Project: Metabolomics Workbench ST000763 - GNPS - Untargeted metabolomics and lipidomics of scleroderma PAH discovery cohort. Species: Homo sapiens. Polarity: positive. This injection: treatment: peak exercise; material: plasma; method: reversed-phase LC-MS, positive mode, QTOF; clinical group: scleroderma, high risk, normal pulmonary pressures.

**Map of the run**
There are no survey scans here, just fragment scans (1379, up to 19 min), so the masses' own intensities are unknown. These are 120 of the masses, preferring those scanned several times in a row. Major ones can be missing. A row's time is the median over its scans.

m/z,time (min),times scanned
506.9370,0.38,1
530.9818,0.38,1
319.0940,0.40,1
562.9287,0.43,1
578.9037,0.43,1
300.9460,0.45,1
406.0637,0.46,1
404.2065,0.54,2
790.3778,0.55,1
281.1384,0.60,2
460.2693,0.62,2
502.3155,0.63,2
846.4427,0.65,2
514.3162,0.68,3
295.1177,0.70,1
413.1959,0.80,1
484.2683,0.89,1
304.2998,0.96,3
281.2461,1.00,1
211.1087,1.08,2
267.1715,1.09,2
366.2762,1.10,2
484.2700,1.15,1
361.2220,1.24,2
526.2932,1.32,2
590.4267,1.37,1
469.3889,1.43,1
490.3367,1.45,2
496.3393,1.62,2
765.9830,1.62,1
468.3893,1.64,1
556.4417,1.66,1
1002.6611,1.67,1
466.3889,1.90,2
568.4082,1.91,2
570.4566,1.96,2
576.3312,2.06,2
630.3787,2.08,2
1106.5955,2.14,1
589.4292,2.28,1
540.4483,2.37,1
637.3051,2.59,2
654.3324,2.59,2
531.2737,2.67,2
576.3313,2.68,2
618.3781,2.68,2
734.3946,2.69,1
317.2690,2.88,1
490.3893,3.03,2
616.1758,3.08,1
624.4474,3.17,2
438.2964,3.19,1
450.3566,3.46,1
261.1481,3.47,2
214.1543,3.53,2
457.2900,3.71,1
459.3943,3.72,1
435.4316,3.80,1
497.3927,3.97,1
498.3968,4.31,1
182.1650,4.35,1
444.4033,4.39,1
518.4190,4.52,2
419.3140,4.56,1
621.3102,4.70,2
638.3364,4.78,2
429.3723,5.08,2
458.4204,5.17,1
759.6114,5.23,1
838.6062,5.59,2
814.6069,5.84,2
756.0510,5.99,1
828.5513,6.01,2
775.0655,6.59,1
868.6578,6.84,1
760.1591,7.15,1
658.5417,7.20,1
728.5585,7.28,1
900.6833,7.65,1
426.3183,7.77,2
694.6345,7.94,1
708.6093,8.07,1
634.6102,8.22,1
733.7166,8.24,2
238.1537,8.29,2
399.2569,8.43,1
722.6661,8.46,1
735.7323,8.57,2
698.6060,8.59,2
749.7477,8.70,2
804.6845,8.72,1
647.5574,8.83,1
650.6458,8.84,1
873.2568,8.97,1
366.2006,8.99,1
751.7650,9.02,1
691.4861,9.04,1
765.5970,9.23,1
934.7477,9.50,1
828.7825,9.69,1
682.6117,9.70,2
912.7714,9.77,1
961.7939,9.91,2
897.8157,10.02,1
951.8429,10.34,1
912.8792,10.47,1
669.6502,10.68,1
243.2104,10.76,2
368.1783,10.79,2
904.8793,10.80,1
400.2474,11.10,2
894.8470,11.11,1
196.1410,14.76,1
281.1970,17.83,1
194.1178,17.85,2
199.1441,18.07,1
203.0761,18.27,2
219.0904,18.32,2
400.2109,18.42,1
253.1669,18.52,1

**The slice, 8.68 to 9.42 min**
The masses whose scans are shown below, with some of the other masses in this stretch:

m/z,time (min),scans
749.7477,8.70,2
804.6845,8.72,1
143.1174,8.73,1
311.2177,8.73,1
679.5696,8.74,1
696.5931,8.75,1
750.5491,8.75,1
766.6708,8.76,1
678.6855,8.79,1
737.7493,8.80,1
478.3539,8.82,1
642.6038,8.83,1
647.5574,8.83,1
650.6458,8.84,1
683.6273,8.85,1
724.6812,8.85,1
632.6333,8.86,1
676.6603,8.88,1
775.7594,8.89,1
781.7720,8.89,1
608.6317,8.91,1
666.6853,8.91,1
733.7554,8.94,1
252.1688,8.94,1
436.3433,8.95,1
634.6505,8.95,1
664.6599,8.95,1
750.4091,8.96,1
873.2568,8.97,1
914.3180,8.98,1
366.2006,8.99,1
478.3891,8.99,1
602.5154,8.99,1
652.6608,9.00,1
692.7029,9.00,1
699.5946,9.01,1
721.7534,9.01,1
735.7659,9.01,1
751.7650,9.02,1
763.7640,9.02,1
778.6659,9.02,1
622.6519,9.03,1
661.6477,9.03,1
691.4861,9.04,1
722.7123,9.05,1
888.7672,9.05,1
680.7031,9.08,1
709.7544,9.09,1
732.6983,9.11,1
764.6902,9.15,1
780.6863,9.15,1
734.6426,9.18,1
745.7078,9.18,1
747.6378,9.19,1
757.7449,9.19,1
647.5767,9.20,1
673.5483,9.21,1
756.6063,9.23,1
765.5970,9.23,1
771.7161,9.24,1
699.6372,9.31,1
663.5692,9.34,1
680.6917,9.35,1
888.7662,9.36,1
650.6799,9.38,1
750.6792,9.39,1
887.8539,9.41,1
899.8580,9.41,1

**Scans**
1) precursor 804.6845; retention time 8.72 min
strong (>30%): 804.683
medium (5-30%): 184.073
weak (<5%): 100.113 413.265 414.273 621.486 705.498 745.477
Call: Peaks explained: 621.486 C34H70O7P+, 413.265 C19H42O7P+, 184.073 C5H15NO4P+, 100.113 C6H14N+. Level 3: PC O-38:0 | C46H94NO7P | [M+H]+.

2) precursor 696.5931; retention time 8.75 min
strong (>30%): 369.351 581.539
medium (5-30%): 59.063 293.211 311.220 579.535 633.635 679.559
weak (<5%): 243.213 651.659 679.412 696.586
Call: Assigned product ions: 579.535 C37H71O4+, 369.351 C27H45+, 293.211 C18H29O3+. The ion is C45H78NO4+. Estimated probability 0.96. Likely class: Steroids and steroid derivatives.

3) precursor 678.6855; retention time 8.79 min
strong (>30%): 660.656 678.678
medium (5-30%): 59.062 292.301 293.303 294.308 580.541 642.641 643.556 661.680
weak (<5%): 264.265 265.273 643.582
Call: Reads as inorganic or metal-containing ion. This scan alone may not settle the call. Estimated probability 0.74.

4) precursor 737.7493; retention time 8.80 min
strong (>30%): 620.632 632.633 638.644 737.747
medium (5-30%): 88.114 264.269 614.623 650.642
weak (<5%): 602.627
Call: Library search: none. Formula candidates: C47H97N2O3+ 0.38.

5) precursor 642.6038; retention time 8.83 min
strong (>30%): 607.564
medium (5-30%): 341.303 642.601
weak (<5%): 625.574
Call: Assigned product ions: 607.564 C39H75O4+, 341.303 C21H41O3+. Tentative composition C39H80NO5+.

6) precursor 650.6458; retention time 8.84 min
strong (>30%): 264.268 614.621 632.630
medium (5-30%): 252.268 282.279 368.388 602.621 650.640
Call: Fragments: 614.621 C42H80NO+, 264.268 C18H34N+. Lipid: Cer 18:1;O2/24:0 (C42H83NO3, [M+H]+).

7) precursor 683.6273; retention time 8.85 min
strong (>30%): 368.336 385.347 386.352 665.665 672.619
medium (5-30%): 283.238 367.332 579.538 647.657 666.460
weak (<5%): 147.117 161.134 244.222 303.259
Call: Tentative composition C41H83N2O5+. This ion alone may not settle the call.

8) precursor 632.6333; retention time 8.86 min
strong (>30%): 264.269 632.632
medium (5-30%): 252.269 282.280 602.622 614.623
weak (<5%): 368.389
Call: Appears at about the same time as scan 6, and together they fit one molecule, C42H83NO3, as [M+H]+ there and [M+H-H2O]+ here. The ion is then C42H82NO2+.

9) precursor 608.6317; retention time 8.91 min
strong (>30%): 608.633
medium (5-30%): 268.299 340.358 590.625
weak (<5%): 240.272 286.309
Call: Fragment formulas: 590.625 C40H80NO+, 340.358 C22H46NO+, 286.309 C18H40NO+, 268.299 C18H38N+. Likely formula C40H81NO2 ([M+H]+, ion C40H82NO2+). Estimated probability 1.00. Likely class: Fatty Acyls.

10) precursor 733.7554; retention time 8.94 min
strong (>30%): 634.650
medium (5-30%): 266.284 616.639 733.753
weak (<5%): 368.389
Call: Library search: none. Formula candidates: C48H97N2O2+ 0.46.

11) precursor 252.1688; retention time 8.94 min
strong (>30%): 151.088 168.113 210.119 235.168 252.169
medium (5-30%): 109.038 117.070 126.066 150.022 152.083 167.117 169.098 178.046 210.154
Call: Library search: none. No confident formula. Low-mass fragments fit 168.113 C8H14N3O+, 126.066 C5H8N3O+.

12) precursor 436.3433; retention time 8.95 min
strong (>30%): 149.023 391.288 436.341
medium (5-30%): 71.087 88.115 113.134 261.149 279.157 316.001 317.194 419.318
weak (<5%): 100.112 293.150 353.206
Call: Tentative composition C26H46NO4+. This spectrum alone may not be enough to confirm it.

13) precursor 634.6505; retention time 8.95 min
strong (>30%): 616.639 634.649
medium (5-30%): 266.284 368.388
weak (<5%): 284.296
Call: Assigned ions: 616.639 C42H82NO+, 368.388 C24H50NO+, 284.296 C18H38NO+, 266.284 C18H36N+. The ion is C42H84NO2+. Estimated probability 1.00.

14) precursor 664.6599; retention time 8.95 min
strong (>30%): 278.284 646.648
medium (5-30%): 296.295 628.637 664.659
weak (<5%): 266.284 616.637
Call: Peaks explained: 646.648 C43H84NO2+, 628.637 C43H82NO+, 278.284 C19H36N+. The ion is C43H86NO3+. Estimated probability 1.00. Likely class: Sphingolipids.

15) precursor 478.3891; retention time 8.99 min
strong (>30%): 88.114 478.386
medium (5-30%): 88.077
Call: Tentative composition C29H52NO4+. This scan alone may not settle the call.

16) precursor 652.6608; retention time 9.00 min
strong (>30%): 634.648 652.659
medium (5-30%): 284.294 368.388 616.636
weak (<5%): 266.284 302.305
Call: Assigned product ions: 634.648 C42H84NO2+, 368.388 C24H50NO+, 284.294 C18H38NO+. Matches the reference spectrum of Cer 42:0;O2: C42H85NO3, ion [M+H]+. Sum composition; the individual chains are not resolved. Compound class: ceramide.

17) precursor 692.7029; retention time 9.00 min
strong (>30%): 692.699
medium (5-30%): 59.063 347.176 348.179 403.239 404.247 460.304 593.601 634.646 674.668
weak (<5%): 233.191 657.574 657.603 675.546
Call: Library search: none. No confident formula.

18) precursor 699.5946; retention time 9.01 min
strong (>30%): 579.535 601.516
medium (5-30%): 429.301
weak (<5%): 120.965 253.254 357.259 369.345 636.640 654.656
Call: Reads as inorganic or metal-containing ion. Estimated probability 0.80.

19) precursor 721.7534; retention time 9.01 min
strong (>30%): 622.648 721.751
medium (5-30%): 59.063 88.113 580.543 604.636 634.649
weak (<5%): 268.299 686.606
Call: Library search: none. Formula candidates: C47H97N2O2+ 0.36. Low-mass fragments fit 88.113 C5H14N+.

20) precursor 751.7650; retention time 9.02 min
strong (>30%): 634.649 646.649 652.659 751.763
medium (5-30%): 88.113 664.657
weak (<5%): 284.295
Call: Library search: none. Formula candidates: C48H99N2O3+ 0.39.

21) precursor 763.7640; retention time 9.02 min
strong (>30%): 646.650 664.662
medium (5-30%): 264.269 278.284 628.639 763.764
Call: Fragments: 664.662 C43H86NO3+, 646.650 C43H84NO2+. Likely formula C49H95NO3 ([M+NH4]+, ion C49H99N2O3+). Estimated probability 0.75.

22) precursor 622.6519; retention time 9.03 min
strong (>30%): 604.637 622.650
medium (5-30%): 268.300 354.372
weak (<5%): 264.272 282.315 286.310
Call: Fragment formulas: 604.637 C41H82NO+, 268.300 C18H38N+. The ion is C41H84NO2+. Estimated probability 1.00. Likely class: Fatty Acyls.

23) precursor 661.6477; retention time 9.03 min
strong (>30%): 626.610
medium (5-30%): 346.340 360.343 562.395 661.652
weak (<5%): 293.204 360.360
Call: Tentative composition C44H85O3+. This ion alone may not settle the call.

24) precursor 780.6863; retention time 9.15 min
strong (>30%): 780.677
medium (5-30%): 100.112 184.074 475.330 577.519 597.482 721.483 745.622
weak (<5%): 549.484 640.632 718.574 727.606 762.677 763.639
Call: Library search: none. No confident formula. Mass differences fit H2O to 762.677. Low-mass fragments fit 100.112 C6H14N+.

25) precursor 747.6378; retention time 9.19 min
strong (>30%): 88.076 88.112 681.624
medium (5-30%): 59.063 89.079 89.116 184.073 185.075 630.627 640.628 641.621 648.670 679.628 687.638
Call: Tentative composition C49H83N2O3+. This ion alone may not settle the call.

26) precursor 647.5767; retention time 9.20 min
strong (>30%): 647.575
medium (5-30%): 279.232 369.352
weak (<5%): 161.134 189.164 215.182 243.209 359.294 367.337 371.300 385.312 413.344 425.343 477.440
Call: Tentatively the lipid CE 18:3 (C45H74O2, [M+H]+). Estimated probability 0.51.

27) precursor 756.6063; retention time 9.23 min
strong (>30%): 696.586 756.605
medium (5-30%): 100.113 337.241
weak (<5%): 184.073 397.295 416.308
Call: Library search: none. No confident formula. Mass differences fit C2H4O2 to 696.586. Low-mass fragments fit 100.113 C6H14N+.

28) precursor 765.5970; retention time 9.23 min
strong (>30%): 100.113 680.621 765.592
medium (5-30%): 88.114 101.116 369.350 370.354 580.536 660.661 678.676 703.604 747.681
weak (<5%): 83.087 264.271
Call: Tentative composition C47H82NaO6+. This ion alone may not settle the call.

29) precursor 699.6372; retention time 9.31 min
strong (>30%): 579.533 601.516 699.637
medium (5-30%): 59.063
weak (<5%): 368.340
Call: Reads as inorganic or metal-containing ion. Estimated probability 0.80.

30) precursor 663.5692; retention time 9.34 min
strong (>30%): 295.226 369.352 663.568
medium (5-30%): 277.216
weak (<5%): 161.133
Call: Assigned ions: 369.352 C27H45+, 295.226 C18H31O3+, 277.216 C18H29O2+. Likely formula C45H74O3 ([M+H]+, ion C45H75O3+). Estimated probability 1.00. Likely class: Steroids and steroid derivatives.
Possible structures for C45H74O3 [M+H]+ (probability): CCCCCc1oc(CCCCCCC(=O)OC2CCC3(C)C(=CCC4C3CCC3(C)C(C(C)CCCC(C)C)CCC43)C2)c(C)c1C (0.14); not listed (0.86)

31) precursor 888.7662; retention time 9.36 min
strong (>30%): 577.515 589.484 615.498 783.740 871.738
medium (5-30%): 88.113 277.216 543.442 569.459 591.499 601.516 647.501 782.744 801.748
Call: Peaks explained: 871.738 C55H99O7+, 783.740 C49H99O6+. Likely formula C55H98O7 ([M+NH4]+, ion C55H102NO7+). Estimated probability 0.93. Likely class: Glycerolipids.

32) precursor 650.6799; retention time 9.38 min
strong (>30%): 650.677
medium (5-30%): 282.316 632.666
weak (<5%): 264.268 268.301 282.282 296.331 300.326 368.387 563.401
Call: Peaks explained: 368.387 C24H50NO+, 282.316 C19H40N+. Likely formula C43H87NO2 ([M+H]+, ion C43H88NO2+).

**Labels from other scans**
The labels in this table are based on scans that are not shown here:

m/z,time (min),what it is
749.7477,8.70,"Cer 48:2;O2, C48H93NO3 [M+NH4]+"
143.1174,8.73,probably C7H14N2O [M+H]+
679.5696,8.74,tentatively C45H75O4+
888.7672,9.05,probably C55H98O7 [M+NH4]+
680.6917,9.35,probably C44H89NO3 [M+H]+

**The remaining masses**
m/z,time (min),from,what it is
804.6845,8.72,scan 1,"PC O-38:0, C46H94NO7P [M+H]+"
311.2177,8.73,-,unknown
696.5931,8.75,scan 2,C45H78NO4+
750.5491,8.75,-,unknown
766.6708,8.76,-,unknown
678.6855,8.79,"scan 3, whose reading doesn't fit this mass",unknown
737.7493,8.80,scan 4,unknown
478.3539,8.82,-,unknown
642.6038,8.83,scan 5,tentatively C39H80NO5+
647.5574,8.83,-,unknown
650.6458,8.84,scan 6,"Cer 18:1;O2/24:0, C42H83NO3 [M+H]+"
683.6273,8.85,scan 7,tentatively C41H83N2O5+
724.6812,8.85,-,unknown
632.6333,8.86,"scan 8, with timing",probably [M+H-H2O]+ of the molecule that gives 650.6458 (Cer 18:1;O2/24:0)
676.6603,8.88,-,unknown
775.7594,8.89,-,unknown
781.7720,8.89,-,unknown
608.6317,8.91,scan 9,probably C40H81NO2 [M+H]+
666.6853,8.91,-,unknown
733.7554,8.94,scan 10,unknown
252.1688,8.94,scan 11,unknown
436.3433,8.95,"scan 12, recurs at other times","tentatively C26H46NO4+ (perhaps background, or a peak's tail)"
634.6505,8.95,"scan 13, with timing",probably [M+H-H2O]+ of the molecule that gives 652.6608 (putatively Cer 42:0;O2)
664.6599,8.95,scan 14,C43H86NO3+
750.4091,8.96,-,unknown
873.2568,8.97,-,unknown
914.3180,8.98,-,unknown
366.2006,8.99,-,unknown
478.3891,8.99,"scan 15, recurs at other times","tentatively C29H52NO4+ (perhaps background, or a peak's tail)"
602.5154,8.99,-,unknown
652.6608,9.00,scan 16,"putatively Cer 42:0;O2, C42H85NO3 [M+H]+"
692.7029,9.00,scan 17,unknown
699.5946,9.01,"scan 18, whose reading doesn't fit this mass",unknown
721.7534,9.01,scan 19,unknown
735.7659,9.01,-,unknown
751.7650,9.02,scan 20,unknown
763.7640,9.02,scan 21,probably C49H95NO3 [M+NH4]+
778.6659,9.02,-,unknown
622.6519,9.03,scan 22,C41H84NO2+
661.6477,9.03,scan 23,tentatively C44H85O3+
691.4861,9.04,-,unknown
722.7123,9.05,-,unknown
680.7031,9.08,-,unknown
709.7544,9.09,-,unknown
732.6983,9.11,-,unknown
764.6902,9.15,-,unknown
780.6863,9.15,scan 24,unknown
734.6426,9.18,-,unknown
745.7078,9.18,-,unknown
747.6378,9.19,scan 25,tentatively C49H83N2O3+
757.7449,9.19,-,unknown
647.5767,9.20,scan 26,"tentatively CE 18:3, C45H74O2 [M+H]+"
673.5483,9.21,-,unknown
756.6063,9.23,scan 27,unknown
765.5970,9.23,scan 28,tentatively C47H82NaO6+
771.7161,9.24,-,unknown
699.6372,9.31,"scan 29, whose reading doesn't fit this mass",unknown
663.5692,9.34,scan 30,probably C45H74O3 [M+H]+
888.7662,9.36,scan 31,probably C55H98O7 [M+NH4]+
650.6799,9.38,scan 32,probably C43H87NO2 [M+H]+
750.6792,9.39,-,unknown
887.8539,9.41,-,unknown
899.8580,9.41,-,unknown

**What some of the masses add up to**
- At 8.84 min, 2 masses probably come from one molecule, Cer 18:1;O2/24:0 (C42H83NO3): 650.6458 [M+H]+ and 632.6333 [M+H-H2O]+.
- At 9.00 min, 2 masses probably come from one molecule, putatively Cer 42:0;O2 (C42H85NO3): 652.6608 [M+H]+ and 634.6505 [M+H-H2O]+.